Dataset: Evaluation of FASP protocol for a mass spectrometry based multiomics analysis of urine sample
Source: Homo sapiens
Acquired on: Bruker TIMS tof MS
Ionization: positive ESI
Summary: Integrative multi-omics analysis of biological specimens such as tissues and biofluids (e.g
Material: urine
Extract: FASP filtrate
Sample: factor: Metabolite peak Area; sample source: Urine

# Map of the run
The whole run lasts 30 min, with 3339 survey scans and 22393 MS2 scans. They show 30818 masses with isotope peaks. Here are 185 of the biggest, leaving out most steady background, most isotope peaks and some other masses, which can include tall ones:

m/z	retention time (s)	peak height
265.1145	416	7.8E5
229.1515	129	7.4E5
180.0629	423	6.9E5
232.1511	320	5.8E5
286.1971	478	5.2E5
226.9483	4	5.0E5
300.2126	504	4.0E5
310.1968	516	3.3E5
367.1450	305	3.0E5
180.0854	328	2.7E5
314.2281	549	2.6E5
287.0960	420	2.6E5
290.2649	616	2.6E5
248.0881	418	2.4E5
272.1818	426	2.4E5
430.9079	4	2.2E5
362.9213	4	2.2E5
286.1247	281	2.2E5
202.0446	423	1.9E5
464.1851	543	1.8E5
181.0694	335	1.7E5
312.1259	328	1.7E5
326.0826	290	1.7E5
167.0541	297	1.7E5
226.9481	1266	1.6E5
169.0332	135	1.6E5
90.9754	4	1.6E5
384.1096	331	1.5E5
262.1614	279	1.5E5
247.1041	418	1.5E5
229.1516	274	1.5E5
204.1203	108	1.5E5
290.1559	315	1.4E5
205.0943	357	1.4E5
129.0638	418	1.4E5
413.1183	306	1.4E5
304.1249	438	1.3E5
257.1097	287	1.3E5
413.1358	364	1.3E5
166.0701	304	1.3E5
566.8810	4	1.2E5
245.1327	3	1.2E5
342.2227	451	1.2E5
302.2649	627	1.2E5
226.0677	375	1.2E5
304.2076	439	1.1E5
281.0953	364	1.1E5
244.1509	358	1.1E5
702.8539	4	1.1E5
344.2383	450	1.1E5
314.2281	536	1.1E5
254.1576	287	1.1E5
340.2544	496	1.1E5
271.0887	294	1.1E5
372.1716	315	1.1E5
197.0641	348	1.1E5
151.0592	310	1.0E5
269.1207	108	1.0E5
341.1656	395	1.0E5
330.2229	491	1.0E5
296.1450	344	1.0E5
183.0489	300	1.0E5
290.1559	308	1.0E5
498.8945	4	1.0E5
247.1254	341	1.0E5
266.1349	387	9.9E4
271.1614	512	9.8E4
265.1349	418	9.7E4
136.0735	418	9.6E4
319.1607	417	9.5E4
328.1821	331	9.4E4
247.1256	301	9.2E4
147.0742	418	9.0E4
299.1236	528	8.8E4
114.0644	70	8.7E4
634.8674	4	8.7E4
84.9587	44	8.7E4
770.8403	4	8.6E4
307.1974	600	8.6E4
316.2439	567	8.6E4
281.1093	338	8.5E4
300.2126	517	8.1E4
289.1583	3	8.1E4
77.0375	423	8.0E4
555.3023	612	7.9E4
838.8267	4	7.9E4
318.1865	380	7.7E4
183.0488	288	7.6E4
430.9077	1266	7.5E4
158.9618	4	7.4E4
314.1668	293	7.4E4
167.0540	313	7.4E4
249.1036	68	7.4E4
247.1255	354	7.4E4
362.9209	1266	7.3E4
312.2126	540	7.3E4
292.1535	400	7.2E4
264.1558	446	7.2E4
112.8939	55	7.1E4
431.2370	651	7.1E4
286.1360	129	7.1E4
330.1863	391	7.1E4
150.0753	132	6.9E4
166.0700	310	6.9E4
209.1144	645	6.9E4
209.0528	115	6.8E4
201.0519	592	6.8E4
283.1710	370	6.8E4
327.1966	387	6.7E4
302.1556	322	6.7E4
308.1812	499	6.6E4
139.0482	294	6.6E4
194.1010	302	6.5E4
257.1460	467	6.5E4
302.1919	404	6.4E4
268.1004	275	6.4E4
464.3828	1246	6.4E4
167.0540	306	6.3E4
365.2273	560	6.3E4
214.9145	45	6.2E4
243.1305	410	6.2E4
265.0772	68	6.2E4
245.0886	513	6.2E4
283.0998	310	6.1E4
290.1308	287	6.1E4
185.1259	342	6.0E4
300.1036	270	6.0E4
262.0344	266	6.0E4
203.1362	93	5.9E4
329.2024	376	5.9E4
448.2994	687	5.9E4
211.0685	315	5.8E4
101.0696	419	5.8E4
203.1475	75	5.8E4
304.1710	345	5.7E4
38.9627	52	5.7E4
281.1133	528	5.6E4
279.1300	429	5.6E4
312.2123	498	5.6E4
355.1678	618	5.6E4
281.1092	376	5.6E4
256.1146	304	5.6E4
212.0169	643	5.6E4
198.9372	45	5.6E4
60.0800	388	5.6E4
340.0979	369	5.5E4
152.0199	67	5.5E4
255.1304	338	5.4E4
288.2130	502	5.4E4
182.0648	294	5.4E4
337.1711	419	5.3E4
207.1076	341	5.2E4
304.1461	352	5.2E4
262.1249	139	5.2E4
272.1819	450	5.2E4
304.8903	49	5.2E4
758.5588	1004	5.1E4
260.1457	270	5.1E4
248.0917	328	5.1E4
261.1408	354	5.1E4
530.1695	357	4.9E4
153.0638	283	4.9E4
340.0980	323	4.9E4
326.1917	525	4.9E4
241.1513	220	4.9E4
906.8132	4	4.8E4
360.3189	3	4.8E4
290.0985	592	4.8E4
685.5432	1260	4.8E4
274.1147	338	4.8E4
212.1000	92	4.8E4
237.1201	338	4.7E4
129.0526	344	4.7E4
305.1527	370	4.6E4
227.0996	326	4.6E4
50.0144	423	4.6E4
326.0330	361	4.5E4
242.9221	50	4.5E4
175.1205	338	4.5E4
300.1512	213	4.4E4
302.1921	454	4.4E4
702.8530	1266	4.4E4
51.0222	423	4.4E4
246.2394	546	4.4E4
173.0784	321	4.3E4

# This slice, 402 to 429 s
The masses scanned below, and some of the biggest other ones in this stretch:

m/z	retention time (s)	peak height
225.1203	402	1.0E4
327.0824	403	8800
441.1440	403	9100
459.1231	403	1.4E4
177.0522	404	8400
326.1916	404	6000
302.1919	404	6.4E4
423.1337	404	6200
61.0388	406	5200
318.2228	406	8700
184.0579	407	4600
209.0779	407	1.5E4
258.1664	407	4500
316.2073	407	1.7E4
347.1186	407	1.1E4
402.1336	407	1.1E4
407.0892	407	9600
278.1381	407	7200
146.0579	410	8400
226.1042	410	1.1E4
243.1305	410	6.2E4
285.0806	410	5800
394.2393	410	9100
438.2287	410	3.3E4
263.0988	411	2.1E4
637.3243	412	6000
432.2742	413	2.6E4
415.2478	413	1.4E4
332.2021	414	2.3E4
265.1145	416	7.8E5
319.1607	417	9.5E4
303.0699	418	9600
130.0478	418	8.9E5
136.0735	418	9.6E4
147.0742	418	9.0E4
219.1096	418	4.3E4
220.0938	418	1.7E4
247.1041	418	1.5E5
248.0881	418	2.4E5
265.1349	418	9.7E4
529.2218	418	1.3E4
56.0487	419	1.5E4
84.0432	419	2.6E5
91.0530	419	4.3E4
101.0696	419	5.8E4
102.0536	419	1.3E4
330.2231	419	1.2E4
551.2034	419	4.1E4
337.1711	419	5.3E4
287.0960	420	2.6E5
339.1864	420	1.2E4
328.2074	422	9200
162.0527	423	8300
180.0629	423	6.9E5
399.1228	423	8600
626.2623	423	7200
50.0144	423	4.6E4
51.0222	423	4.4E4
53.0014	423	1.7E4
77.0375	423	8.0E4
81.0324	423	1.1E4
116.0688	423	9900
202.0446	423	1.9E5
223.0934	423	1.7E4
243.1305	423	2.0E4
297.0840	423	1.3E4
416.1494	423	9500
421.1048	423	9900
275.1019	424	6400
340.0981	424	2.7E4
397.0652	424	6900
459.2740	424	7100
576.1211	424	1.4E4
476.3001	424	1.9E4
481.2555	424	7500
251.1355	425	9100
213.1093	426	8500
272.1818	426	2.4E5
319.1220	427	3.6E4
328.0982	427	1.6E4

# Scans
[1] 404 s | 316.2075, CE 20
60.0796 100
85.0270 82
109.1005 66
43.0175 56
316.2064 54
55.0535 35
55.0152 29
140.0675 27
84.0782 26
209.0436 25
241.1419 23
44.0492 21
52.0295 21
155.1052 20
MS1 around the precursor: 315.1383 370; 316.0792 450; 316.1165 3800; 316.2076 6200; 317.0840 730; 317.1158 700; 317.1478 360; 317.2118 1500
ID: Ion formula probably C16H30NO5+. A better scan would help confirm this. Confidence 0.76.
Peak assignments:
43.0175 = C2H3O+
44.0492 = C2H6N+
55.0535 = C4H7+
60.0796 = C3H10N+
85.0270 = C4H5O2+
109.1005 = C8H13+
155.1052 = C9H15O2+
241.1419 = C13H21O4+ (loss of C3H9NO)

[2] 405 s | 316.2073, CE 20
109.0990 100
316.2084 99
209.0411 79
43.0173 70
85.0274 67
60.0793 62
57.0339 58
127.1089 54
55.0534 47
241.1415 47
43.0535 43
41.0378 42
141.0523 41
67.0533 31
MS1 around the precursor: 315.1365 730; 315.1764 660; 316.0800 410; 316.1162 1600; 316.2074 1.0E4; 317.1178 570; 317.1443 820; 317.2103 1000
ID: Ion formula probably C16H30NO5+. A better scan would help confirm this. Confidence 0.75.
Peak assignments:
41.0378 = C3H5+
43.0173 = C2H3O+
43.0535 = C3H7+
55.0534 = C4H7+
57.0339 = C3H5O+
60.0793 = C3H10N+
67.0533 = C5H7+
85.0274 = C4H5O2+
109.0990 = C8H13+
141.0523 = C7H9O3+
241.1415 = C13H21O4+ (loss of C3H9NO)
316.2084 = C16H30NO5+ (precursor)

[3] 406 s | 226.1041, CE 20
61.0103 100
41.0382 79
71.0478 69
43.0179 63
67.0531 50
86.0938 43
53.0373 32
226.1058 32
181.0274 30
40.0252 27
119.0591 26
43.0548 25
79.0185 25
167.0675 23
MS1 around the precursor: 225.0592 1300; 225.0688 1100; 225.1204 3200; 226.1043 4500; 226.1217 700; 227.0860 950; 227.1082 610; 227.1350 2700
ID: Ion formula C11H16NO4+; adduct and structure open. Another ion of the same compound would help confirm this. Confidence 0.97.
Peak assignments:
41.0382 = C3H5+
43.0179 = C2H3O+
43.0548 = C3H7+
53.0373 = C4H5+
67.0531 = C5H7+
71.0478 = C4H7O+
79.0185 = C5H3O+
167.0675 = C9H11O3+ (loss of C2H5NO)
226.1058 = C11H16NO4+ (precursor)

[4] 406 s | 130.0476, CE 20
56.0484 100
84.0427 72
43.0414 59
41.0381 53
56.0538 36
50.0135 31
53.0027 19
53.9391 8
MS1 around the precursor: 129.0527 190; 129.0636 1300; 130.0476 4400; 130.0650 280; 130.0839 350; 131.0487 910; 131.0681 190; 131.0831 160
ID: Mass differences fit CH2O2 to 84.0427, C2H2O3 to 56.0484. Fragments with one fitting formula: 56.0484 C3H6N+, 41.0381 C3H5+.

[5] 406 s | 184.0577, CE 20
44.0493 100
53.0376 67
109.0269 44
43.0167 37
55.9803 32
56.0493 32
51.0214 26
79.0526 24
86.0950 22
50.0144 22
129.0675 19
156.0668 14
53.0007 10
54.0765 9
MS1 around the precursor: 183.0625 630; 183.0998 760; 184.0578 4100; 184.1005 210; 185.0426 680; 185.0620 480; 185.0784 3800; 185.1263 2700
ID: Ion formula probably C8H10NO4+. A better scan would help confirm this. Confidence 0.90.
Candidates for C8H9NO4 [M+H]+, with the chance of each:
2-[(5-methylfuran-2-carbonyl)amino]acetic acid, Cc1ccc(C(=O)NCC(=O)O)o1 (14%)
2-[(2-methylfuran-3-carbonyl)amino]acetic acid, Cc1occc1C(=O)NCC(=O)O (7%)
something else (79%)
Peak assignments:
43.0167 = C2H3O+
44.0493 = C2H6N+
51.0214 = C4H3+
53.0007 = C3HO+
53.0376 = C4H5+
56.0493 = C3H6N+
79.0526 = C6H7+
109.0269 = C6H5O2+ (loss of C2H5NO2)

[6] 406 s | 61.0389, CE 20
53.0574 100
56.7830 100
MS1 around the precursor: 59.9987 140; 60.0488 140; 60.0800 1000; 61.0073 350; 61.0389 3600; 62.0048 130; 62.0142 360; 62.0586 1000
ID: Ion formula CH5N2O+; adduct and structure open. A better scan would help confirm this.

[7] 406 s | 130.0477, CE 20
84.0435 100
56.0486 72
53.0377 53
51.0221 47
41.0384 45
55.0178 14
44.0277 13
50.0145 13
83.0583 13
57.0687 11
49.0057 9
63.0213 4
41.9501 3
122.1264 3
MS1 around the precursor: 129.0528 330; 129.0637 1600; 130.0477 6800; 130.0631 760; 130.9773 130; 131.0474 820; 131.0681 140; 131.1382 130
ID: Ion formula probably C5H8NO3+. Confidence 0.75.
Candidates for C5H7NO3 [M+H]+, with the chance of each:
Pyroglutamic acid, O=C1CCC(C(=O)O)N1 (23%)
something else (77%)
Peak assignments:
41.0384 = C3H5+ (loss of C2H3NO3)
49.0057 = C4H+
51.0221 = C4H3+ (loss of CH5NO3)
53.0377 = C4H5+ (loss of CH3NO3)
55.0178 = C3H3O+ (loss of C2H5NO2)
56.0486 = C3H6N+ (loss of C2H2O3)
84.0435 = C4H6NO+ (loss of CH2O2)

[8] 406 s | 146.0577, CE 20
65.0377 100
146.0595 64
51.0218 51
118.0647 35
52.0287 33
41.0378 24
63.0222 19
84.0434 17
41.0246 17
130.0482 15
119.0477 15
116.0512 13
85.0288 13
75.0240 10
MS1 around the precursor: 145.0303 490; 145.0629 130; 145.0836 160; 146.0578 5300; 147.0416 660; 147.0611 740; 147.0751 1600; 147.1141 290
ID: Ion formula C9H8NO+; adduct and structure open. A better scan would help confirm this. Confidence 0.91.
Peak assignments:
41.0378 = C3H5+
51.0218 = C4H3+ (loss of C5H5NO)
63.0222 = C5H3+ (loss of C4H5NO)
65.0377 = C5H5+ (loss of C4H3NO)
118.0647 = C8H8N+ (loss of CO)
119.0477 = C8H7O+ (loss of HCN)
146.0595 = C9H8NO+ (precursor)

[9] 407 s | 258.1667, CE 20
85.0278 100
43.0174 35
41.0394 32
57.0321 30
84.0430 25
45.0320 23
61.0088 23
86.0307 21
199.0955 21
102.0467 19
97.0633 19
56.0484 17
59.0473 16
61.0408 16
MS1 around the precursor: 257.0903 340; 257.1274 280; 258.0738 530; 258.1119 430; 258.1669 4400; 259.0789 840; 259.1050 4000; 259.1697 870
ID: Ion formula probably C13H24NO4+. Confidence 0.63.
Peak assignments:
41.0394 = C3H5+
43.0174 = C2H3O+
45.0320 = C2H5O+
56.0484 = C3H6N+
57.0321 = C3H5O+
59.0473 = C3H7O+
84.0430 = C4H6NO+
85.0278 = C4H5O2+
97.0633 = C6H9O+
199.0955 = C10H15O4+ (loss of C3H9N)

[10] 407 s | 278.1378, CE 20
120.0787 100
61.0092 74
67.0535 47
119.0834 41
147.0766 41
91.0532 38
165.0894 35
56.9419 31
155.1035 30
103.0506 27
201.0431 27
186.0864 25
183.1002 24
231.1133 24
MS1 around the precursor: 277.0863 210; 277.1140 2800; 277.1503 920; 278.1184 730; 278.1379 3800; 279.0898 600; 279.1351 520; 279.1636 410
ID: Unassigned.

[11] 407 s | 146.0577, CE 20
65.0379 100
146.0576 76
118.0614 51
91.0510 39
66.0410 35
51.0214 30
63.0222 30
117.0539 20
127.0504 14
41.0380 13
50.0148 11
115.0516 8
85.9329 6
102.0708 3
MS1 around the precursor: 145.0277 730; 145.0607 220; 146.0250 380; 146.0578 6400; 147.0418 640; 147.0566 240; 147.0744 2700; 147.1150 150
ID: Ion formula C9H8NO+; adduct and structure open. A better scan would help confirm this. Confidence 0.97.
Peak assignments:
41.0380 = C3H5+
51.0214 = C4H3+ (loss of C5H5NO)
63.0222 = C5H3+ (loss of C4H5NO)
65.0379 = C5H5+ (loss of C4H3NO)
146.0576 = C9H8NO+ (precursor)

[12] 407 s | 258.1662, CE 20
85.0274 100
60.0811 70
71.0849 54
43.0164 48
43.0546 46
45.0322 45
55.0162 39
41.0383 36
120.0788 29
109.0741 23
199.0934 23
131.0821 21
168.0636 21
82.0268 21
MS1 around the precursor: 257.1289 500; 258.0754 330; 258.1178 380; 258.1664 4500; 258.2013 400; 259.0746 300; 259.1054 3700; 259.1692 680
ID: Ion formula probably C13H24NO4+. A better scan would help confirm this. Confidence 0.78.
Peak assignments:
41.0383 = C3H5+
43.0164 = C2H3O+
43.0546 = C3H7+
45.0322 = C2H5O+
55.0162 = C3H3O+
60.0811 = C3H10N+
71.0849 = C5H11+
82.0268 = C4H4NO+
85.0274 = C4H5O2+
120.0788 = C8H10N+
199.0934 = C10H15O4+ (loss of C3H9N)

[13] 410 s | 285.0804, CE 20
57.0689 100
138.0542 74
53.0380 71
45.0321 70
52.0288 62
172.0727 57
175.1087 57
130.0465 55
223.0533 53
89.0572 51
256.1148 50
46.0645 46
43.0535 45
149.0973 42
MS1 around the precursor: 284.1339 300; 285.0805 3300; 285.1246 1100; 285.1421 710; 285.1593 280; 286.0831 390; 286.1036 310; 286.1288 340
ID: Fragments with one fitting formula: 57.0689 C4H9+, 46.0645 C2H8N+, 45.0321 C2H5O+, 43.0535 C3H7+.

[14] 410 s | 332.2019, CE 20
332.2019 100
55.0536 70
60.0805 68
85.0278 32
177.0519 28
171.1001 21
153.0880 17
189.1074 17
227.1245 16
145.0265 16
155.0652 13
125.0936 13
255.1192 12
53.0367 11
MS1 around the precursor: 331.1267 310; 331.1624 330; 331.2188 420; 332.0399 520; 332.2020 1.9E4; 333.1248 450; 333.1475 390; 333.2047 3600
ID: Probably CAR 9:1;O2, C16H29NO6, as [M+H]+. Confidence 0.79.
Peak assignments:
53.0367 = C4H5+
55.0536 = C4H7+
60.0805 = C3H10N+
85.0278 = C4H5O2+
125.0936 = C8H13O+
145.0265 = C9H5O2+
171.1001 = C9H15O3+
177.0519 = C10H9O3+
227.1245 = C12H19O4+
255.1192 = C13H19O5+
332.2019 = C16H30NO6+ (precursor)

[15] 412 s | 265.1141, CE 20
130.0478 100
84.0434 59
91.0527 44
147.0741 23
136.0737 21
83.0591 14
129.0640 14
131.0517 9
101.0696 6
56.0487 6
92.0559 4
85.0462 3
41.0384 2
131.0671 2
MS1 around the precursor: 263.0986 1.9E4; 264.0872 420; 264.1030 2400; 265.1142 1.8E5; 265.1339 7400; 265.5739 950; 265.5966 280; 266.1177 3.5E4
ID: Best structure, with high confidence: Phenylacetylglutamine, NC(=O)CCC(NC(=O)Cc1ccccc1)C(=O)O (C13H16N2O4, [M+H]+). Confidence 0.91.
Candidates for C13H16N2O4 [M+H]+, with the chance of each:
Phenylacetylglutamine, NC(=O)CCC(NC(=O)Cc1ccccc1)C(=O)O (91%)
something else (9%)
Peak assignments:
56.0487 = C3H6N+
83.0591 = C4H7N2+
84.0434 = C4H6NO+
91.0527 = C7H7+ benzyl/tropylium
101.0696 = C4H9N2O+
129.0640 = C5H9N2O2+
130.0478 = C5H8NO3+ (piece *C(CCC(N)=O)C(=O)O)
136.0737 = C8H10NO+ (piece *NC(=O)Cc1ccccc1)
147.0741 = C5H11N2O3+ (piece *NC(CCC(N)=O)C(=O)O)

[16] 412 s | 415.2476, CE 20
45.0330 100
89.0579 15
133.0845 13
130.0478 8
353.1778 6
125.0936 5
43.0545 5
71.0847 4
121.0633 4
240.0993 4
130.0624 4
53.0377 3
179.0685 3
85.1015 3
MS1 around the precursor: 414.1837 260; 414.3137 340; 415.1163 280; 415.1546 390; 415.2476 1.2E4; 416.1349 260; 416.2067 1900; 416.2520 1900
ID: [M+H]+ of C18H38O10; best candidate, uncertain: Nonaethylene glycol, OCCOCCOCCOCCOCCOCCOCCOCCOCCO. Another ion of the same compound would help confirm this. Confidence 0.58.
Peak assignments:
43.0545 = C3H7+
45.0330 = C2H5O+
71.0847 = C5H11+
89.0579 = C4H9O2+
125.0936 = C8H13O+
133.0845 = C6H13O3+
353.1778 = C15H29O9+

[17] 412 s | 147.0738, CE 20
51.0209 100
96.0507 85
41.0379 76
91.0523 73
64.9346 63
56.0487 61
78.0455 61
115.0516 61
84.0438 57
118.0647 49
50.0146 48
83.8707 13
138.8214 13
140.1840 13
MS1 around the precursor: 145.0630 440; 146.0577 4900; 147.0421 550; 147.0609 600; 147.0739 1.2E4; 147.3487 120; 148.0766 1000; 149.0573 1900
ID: Elutes with scan 15, which has this ion among its fragments, so it may be a piece formed before the scan. Without that clue: Ion formula C5H11N2O3+; adduct and structure open. Another ion of the same compound would help confirm this.

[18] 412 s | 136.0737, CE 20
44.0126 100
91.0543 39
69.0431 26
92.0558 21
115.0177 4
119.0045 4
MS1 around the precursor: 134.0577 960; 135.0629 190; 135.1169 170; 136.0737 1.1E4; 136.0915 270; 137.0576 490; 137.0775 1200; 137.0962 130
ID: Appears at about the same time as scan 15, whose fragments include this mass, so it may be a piece broken off in the ion source. Without that clue: Ion formula C8H10NO+; adduct and structure open. A better scan would help confirm this. Confidence 0.96.
Peak assignments:
44.0126 = CH2NO+ (loss of C7H8)
91.0543 = C7H7+ (loss of CH3NO)

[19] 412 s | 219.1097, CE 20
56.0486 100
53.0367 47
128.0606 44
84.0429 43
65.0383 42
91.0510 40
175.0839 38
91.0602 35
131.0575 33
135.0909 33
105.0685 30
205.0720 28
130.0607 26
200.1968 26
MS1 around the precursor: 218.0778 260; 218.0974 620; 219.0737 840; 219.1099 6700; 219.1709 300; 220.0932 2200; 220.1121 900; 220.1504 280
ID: C12H15N2O2+; most likely C12H14N2O2 as [M+H]+. No structure assigned. A better scan would help confirm this. Confidence 0.72.
Peak assignments:
53.0367 = C4H5+
56.0486 = C3H6N+
65.0383 = C5H5+
84.0429 = C4H6NO+
91.0510 = C2H7N2O2+
105.0685 = C8H9+
135.0909 = C8H11N2+ (loss of C4H4O2)
175.0839 = C10H11N2O+ (loss of C2H4O)

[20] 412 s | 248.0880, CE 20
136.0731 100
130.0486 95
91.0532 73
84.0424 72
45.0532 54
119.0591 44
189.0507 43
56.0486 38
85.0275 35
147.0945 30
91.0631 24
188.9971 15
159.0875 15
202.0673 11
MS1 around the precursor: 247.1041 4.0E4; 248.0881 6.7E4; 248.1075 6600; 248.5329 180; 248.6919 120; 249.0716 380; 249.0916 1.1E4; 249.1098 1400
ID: Ion formula C13H14NO4+; adduct and structure open. A better scan would help confirm this. Confidence 0.97.
Peak assignments:
56.0486 = C3H6N+
84.0424 = C4H6NO+
85.0275 = C4H5O2+
91.0532 = C7H7+
130.0486 = C5H8NO3+

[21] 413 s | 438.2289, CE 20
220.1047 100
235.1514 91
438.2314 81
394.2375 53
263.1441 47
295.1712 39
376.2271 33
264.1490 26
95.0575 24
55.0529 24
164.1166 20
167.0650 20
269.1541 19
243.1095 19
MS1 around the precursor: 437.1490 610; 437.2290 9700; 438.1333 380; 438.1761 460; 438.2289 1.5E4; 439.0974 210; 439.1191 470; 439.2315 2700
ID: Mass differences fit CO2 to 394.2375, C8H13NO5 to 235.1514. Fragments with one fitting formula: 55.0529 C4H7+.

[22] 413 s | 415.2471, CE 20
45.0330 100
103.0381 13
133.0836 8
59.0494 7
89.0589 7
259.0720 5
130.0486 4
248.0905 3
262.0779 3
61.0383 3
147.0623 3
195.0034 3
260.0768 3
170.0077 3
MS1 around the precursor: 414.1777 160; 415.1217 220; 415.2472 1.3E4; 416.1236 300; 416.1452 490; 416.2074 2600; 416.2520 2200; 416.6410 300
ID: [M+H]+ of C18H38O10; best candidate, uncertain: Nonaethylene glycol, OCCOCCOCCOCCOCCOCCOCCOCCOCCO. Another ion of the same compound would help confirm this. Confidence 0.59.
Peak assignments:
45.0330 = C2H5O+
59.0494 = C3H7O+
89.0589 = C4H9O2+
103.0381 = C4H7O3+
133.0836 = C6H13O3+

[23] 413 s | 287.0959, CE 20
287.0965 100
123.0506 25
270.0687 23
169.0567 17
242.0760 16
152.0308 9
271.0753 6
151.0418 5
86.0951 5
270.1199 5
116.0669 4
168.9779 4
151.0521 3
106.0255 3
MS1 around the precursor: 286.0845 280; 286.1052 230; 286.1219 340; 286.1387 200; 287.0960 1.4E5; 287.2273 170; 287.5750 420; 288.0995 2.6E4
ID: [M+Na]+ of C13H16N2O4, probably Phenylacetylglutamine, NC(=O)CCC(NC(=O)Cc1ccccc1)C(=O)O. Confidence 0.89.
Candidates for C13H16N2O4 [M+Na]+, with the chance of each:
Phenylacetylglutamine, NC(=O)CCC(NC(=O)Cc1ccccc1)C(=O)O (89%)
something else (11%)
Peak assignments:
86.0951 = C5H12N+
106.0255 = C4H5NNaO+
123.0506 = C4H8N2NaO+
152.0308 = C5H7NNaO3+
169.0567 = C5H10N2NaO3+
242.0760 = C12H13NNaO3+ (loss of CH3NO)
287.0965 = C13H16N2NaO4+ (precursor)

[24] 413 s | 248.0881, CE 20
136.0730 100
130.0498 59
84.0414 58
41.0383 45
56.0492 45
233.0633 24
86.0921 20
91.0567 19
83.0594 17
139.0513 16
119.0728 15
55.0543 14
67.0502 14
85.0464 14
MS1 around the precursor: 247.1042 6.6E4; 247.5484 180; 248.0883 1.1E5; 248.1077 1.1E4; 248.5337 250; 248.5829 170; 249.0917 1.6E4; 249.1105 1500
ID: Ion formula C13H14NO4+; adduct and structure open. A better scan would help confirm this.

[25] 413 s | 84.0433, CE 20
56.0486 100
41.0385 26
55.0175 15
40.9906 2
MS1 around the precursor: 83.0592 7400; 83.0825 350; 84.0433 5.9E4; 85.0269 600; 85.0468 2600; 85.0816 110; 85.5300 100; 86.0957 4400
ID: Comes out with scan 7, which has this ion among its fragments, so it may be a piece broken off in the ion source. Going by this scan only: Ion formula probably C4H6NO+. May be an in-source fragment. Confidence 0.78.
Peak assignments:
41.0385 = C3H5+ (loss of HNCO)
55.0175 = C3H3O+ (loss of CH3N)
56.0486 = C3H6N+ (loss of CO)

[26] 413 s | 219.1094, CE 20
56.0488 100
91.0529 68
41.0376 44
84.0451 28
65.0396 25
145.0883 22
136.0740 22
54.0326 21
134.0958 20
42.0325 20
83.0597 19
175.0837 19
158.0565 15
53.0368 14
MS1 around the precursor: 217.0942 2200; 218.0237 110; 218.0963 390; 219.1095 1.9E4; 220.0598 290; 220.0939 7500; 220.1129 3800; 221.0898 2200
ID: Ion formula C12H15N2O2+; adduct and structure open. A better scan would help confirm this. Confidence 0.95.
Peak assignments:
41.0376 = C3H5+
42.0325 = C2H4N+
53.0368 = C4H5+
54.0326 = C3H4N+
56.0488 = C3H6N+
65.0396 = C5H5+
83.0597 = C4H7N2+
84.0451 = C4H6NO+
91.0529 = C7H7+
134.0958 = C9H12N+ (loss of C3H3NO2)
136.0740 = C8H10NO+ (loss of C4H5NO)
175.0837 = C10H11N2O+ (loss of C2H4O)

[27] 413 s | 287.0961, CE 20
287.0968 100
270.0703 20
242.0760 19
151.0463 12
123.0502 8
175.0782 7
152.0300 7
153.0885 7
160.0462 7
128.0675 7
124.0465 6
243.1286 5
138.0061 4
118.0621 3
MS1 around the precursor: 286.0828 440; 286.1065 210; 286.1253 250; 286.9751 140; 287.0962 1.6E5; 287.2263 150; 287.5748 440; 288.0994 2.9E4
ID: [M+Na]+ of C13H16N2O4; a weak lead is Phenylacetylglutamine, NC(=O)CCC(NC(=O)Cc1ccccc1)C(=O)O or something close to it. Confidence 0.63.
Candidates for C13H16N2O4 [M+Na]+, with the chance of each:
Phenylacetylglutamine, NC(=O)CCC(NC(=O)Cc1ccccc1)C(=O)O (43%)
something else (57%)
Peak assignments:
118.0621 = C6H9NNa+
128.0675 = C4H11NNaO2+
151.0463 = C5H8N2NaO2+
152.0300 = C5H7NNaO3+
242.0760 = C12H13NNaO3+ (loss of CH3NO)
270.0703 = C13H13NNaO4+ (loss of NH3)
287.0968 = C13H16N2NaO4+ (precursor)

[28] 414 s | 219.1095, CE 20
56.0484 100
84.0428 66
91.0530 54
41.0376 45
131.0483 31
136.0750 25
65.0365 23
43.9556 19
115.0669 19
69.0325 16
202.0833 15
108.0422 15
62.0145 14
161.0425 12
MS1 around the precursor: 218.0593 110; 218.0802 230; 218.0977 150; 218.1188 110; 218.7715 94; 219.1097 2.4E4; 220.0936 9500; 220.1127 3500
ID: Ion formula C12H15N2O2+; adduct and structure open. A better scan would help confirm this. Confidence 0.94.
Peak assignments:
41.0376 = C3H5+
56.0484 = C3H6N+
65.0365 = C5H5+
69.0325 = C4H5O+
84.0428 = C4H6NO+
91.0530 = C7H7+
108.0422 = C6H6NO+
131.0483 = C9H7O+ (loss of C3H8N2O)
136.0750 = C8H10NO+ (loss of C4H5NO)
202.0833 = C12H12NO2+ (loss of NH3)

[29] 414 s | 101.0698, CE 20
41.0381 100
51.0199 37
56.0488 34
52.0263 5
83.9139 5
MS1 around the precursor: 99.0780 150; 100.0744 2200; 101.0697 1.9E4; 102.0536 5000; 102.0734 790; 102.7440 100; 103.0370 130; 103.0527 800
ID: Ion formula probably C4H9N2O+. Confidence 0.90.
Peak assignments:
41.0381 = C3H5+ (loss of CH4N2O)
56.0488 = C3H6N+ (loss of CH3NO)

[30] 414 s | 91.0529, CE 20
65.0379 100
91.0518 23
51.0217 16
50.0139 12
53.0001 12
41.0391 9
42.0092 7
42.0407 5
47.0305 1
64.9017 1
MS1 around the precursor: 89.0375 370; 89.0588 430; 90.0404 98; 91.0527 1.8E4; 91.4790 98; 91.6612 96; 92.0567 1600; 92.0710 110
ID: Appears at about the same time as scan 20, whose fragments include this mass, so it may be a piece broken off in the ion source. Without that clue: Ion formula probably C7H7+. May be an in-source fragment. Confidence 0.89.
Peak assignments:
41.0391 = C3H5+ (loss of C4H2)
51.0217 = C4H3+ (loss of C3H4)
65.0379 = C5H5+ (loss of C2H2)

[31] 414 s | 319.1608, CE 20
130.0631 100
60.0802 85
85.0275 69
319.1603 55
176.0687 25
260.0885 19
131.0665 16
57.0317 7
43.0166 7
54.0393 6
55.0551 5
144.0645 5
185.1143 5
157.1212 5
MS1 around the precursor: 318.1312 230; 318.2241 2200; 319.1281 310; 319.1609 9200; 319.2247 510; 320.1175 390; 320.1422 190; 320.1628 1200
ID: [M+H]+ of C17H22N2O4; best candidate, uncertain: C[N+](C)(C)CC(CC(=O)[O-])OC(=O)Cc1c[nH]c2ccccc12. Confidence 0.51.
Candidates for C17H22N2O4 [M+H]+, with the chance of each:
C[N+](C)(C)CC(CC(=O)[O-])OC(=O)Cc1c[nH]c2ccccc12 (51%)
C[N+](C)(C)CC(CC(=O)[O-])OC(=O)Cn1ccc2ccccc21 (in silico) (3%)
something else (46%)
Peak assignments:
43.0166 = C2H3O+
55.0551 = C4H7+
57.0317 = C3H5O+
60.0802 = C3H10N+
85.0275 = C4H5O2+
130.0631 = C9H8N+
144.0645 = C6H10NO3+
157.1212 = C9H17O2+
176.0687 = C10H10NO2+
185.1143 = C10H17O3+
260.0885 = C14H14NO4+ (loss of C3H9N)
319.1603 = C17H23N2O4+ (precursor)

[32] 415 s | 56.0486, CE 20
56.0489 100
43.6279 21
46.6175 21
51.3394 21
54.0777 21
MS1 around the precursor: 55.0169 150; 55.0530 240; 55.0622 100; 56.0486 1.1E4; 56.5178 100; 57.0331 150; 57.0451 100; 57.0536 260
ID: Appears at about the same time as scan 19, which has this ion among its fragments, so it may be a piece formed before the scan. From this scan alone: Ion formula probably C3H6N+. May be an in-source fragment.

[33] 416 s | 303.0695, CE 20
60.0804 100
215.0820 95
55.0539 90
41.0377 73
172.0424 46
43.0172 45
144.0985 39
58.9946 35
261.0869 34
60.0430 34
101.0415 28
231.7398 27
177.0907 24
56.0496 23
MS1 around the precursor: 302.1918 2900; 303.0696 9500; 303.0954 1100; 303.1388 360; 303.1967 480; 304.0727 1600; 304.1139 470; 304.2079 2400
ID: Appears at about the same time as scan 15, and the two masses fit one molecule, C13H16N2O4, as [M+H]+ there and [M+K]+ here. Without that clue: Fragments with one fitting formula: 60.0804 C3H10N+, 60.0430 C2H6NO+, 56.0496 C3H6N+, 55.0539 C4H7+, 43.0172 C2H3O+, 41.0377 C3H5+.

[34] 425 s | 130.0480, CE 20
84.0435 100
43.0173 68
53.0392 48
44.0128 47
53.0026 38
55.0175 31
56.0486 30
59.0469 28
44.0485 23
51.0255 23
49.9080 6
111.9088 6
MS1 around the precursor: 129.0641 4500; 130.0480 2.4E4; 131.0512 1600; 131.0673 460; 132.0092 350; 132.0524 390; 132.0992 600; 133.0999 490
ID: This mass peaks at the same time as that of scan 15, which has this ion among its fragments, so it may be a piece broken off in the ion source. Without that clue: Ion formula C5H8NO3+; adduct and structure open. May be an in-source fragment. Confidence 0.98.
Peak assignments:
43.0173 = C2H3O+ (loss of C3H5NO2)
44.0128 = CH2NO+ (loss of C4H6O2)
44.0485 = C2H6N+ (loss of C3H2O3)
53.0026 = C3HO+ (loss of C2H7NO2)
53.0392 = C4H5+ (loss of CH3NO3)
55.0175 = C3H3O+ (loss of C2H5NO2)
56.0486 = C3H6N+ (loss of C2H2O3)
84.0435 = C4H6NO+ (loss of CH2O2)

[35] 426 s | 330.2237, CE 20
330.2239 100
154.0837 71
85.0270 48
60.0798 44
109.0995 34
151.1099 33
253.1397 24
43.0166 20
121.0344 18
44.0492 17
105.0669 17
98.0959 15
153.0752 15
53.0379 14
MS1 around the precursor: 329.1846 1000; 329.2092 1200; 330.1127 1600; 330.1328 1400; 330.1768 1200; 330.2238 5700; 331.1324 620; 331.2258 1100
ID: [M+H]+ of CAR 10:1;O, C17H31NO5 (rule-based lipid annotation).
Peak assignments:
43.0166 = C2H3O+
44.0492 = C2H6N+
53.0379 = C4H5+
60.0798 = C3H10N+
85.0270 = C4H5O2+
98.0959 = C6H12N+
109.0995 = C8H13+
151.1099 = C10H15O+
153.0752 = C5H13O5+
154.0837 = C8H12NO2+
253.1397 = C14H21O4+
330.2239 = C17H32NO5+ (precursor)

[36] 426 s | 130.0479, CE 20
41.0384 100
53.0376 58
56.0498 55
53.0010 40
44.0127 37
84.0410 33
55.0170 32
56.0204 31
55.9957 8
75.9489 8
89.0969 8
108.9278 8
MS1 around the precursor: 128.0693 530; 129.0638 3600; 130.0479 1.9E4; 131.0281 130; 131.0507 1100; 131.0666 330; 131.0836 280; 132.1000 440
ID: This mass peaks at the same time as that of scan 15, whose fragments include this mass, so it may be a piece broken off in the ion source. From this scan alone: Ion formula C5H8NO3+; adduct and structure open. May be an in-source fragment. Confidence 0.95.
Peak assignments:
41.0384 = C3H5+ (loss of C2H3NO3)
44.0127 = CH2NO+ (loss of C4H6O2)
53.0010 = C3HO+ (loss of C2H7NO2)
53.0376 = C4H5+ (loss of CH3NO3)
55.0170 = C3H3O+ (loss of C2H5NO2)
56.0498 = C3H6N+ (loss of C2H2O3)

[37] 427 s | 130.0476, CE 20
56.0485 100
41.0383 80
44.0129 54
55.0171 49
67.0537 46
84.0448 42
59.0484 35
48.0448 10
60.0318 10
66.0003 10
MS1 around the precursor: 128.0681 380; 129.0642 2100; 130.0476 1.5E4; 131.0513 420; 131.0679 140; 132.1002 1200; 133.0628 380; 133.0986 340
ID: This mass peaks at the same time as that of scan 15, whose fragments include this mass, so it may be a piece broken off in the ion source. From this scan alone: Ion formula C5H8NO3+; adduct and structure open. May be an in-source fragment. Confidence 0.97.
Peak assignments:
41.0383 = C3H5+ (loss of C2H3NO3)
44.0129 = CH2NO+ (loss of C4H6O2)
48.0448 = CH6NO+ (loss of C4H2O2)
55.0171 = C3H3O+ (loss of C2H5NO2)
56.0485 = C3H6N+ (loss of C2H2O3)
59.0484 = C3H7O+ (loss of C2HNO2)
84.0448 = C4H6NO+ (loss of CH2O2)

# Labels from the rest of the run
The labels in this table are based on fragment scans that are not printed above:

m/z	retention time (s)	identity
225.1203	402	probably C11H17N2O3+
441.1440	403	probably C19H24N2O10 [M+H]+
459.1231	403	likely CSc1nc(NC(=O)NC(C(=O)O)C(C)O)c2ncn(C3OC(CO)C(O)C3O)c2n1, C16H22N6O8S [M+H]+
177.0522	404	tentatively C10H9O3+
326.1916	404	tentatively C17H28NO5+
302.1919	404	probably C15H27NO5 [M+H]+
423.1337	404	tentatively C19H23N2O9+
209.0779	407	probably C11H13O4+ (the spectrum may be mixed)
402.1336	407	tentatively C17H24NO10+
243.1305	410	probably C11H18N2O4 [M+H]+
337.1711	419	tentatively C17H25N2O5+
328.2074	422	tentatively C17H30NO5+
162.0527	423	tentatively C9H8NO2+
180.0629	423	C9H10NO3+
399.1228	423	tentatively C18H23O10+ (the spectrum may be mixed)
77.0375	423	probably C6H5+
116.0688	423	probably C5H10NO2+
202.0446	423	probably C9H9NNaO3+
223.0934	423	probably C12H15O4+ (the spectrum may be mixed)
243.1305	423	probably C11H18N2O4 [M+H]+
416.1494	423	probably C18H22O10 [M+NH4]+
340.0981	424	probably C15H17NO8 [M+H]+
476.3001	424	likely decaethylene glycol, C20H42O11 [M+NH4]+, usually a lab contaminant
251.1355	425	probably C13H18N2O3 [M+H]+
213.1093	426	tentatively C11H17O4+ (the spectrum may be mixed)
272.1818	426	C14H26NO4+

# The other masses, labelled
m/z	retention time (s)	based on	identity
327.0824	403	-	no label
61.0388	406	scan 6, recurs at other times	probably CH5N2O+ (perhaps background, or a peak's tail)
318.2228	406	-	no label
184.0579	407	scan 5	tentatively C8H10NO4+
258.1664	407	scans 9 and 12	tentatively C13H24NO4+
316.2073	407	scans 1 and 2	tentatively C16H30NO5+
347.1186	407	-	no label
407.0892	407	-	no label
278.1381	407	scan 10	no label
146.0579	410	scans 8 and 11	probably C9H8NO+
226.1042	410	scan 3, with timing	probably [M+H-NH3]+ of the molecule that gives 243.1305 (C11H18N2O4)
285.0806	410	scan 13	no label
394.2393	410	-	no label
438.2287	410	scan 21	no label
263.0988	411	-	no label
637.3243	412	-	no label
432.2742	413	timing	probably [M+NH4]+ of the molecule that gives 415.2478 (tentatively Nonaethylene glycol), usually a lab contaminant
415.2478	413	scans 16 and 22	tentatively Nonaethylene glycol, C18H38O10 [M+H]+, usually a lab contaminant
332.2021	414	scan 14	likely CAR 9:1;O2, C16H29NO6 [M+H]+
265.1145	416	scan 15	Phenylacetylglutamine, C13H16N2O4 [M+H]+
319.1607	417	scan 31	tentatively C[N+](C)(C)CC(CC(=O)[O-])OC(=O)Cc1c[nH]c2ccccc12, C17H22N2O4 [M+H]+
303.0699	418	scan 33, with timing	probably [M+K]+ of the molecule that gives 265.1145 (Phenylacetylglutamine)
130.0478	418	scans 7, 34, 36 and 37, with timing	C5H8NO3+, probably an in-source fragment of the molecule that gives 265.1145 (Phenylacetylglutamine)
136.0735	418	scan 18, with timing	C8H10NO+, probably an in-source fragment of the molecule that gives 265.1145 (Phenylacetylglutamine)
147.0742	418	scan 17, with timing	C5H11N2O3+, probably an in-source fragment of the molecule that gives 265.1145 (Phenylacetylglutamine)
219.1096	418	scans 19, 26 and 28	probably C12H14N2O2 [M+H]+
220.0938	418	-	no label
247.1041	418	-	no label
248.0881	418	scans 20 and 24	probably C13H14NO4+
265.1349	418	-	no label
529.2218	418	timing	probably [2M+H]+ of the molecule that gives 265.1145 (Phenylacetylglutamine)
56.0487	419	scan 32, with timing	C3H6N+, probably an in-source fragment of the molecule that gives 219.1096 (C12H14N2O2)
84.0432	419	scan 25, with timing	C4H6NO+, probably an in-source fragment of the molecule that gives 248.0881 (C13H14NO4+)
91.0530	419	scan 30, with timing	C7H7+, probably an in-source fragment of the molecule that gives 248.0881 (C13H14NO4+)
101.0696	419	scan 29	tentatively C4H9N2O+
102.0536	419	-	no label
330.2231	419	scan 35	CAR 10:1;O, C17H31NO5 [M+H]+
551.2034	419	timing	probably [2M+Na]+ of the molecule that gives 287.0960 (likely Phenylacetylglutamine)
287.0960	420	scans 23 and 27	likely Phenylacetylglutamine, C13H16N2O4 [M+Na]+
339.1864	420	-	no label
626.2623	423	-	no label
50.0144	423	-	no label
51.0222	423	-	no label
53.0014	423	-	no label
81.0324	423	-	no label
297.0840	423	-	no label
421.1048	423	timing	probably [M+Na]+ of the molecule that gives 416.1494 (C18H22O10)
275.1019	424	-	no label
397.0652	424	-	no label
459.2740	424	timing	probably [M+H]+ of the molecule that gives 476.3001 (likely decaethylene glycol), usually a lab contaminant
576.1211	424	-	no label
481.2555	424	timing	probably [M+Na]+ of the molecule that gives 476.3001 (likely decaethylene glycol), usually a lab contaminant
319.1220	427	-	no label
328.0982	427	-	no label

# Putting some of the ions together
- At 410 s, 2 masses probably come from one molecule, C11H18N2O4: 243.1305 [M+H]+ and 226.1042 [M+H-NH3]+.
- At 413 s, 2 masses probably come from one molecule, tentatively Nonaethylene glycol (C18H38O10), usually a lab contaminant: 415.2478 [M+H]+ and 432.2742 [M+NH4]+.
- At 416 s, 6 masses probably come from one molecule, Phenylacetylglutamine (C13H16N2O4): 265.1145 [M+H]+, 303.0699 [M+K]+, 529.2218 [2M+H]+, 130.0478 fragment, 136.0735 fragment and 147.0742 fragment.
- At 418 s, 2 masses probably come from one molecule, C12H14N2O2: 219.1096 [M+H]+ and 56.0487 fragment.
- At 420 s, 2 masses probably come from one molecule, likely Phenylacetylglutamine (C13H16N2O4): 287.0960 [M+Na]+ and 551.2034 [2M+Na]+.
- At 423 s, 2 masses probably come from one molecule, C18H22O10: 416.1494 [M+NH4]+ and 421.1048 [M+Na]+.
- At 424 s, 3 masses probably come from one molecule, likely decaethylene glycol (C20H42O11), usually a lab contaminant: 476.3001 [M+NH4]+, 459.2740 [M+H]+ and 481.2555 [M+Na]+.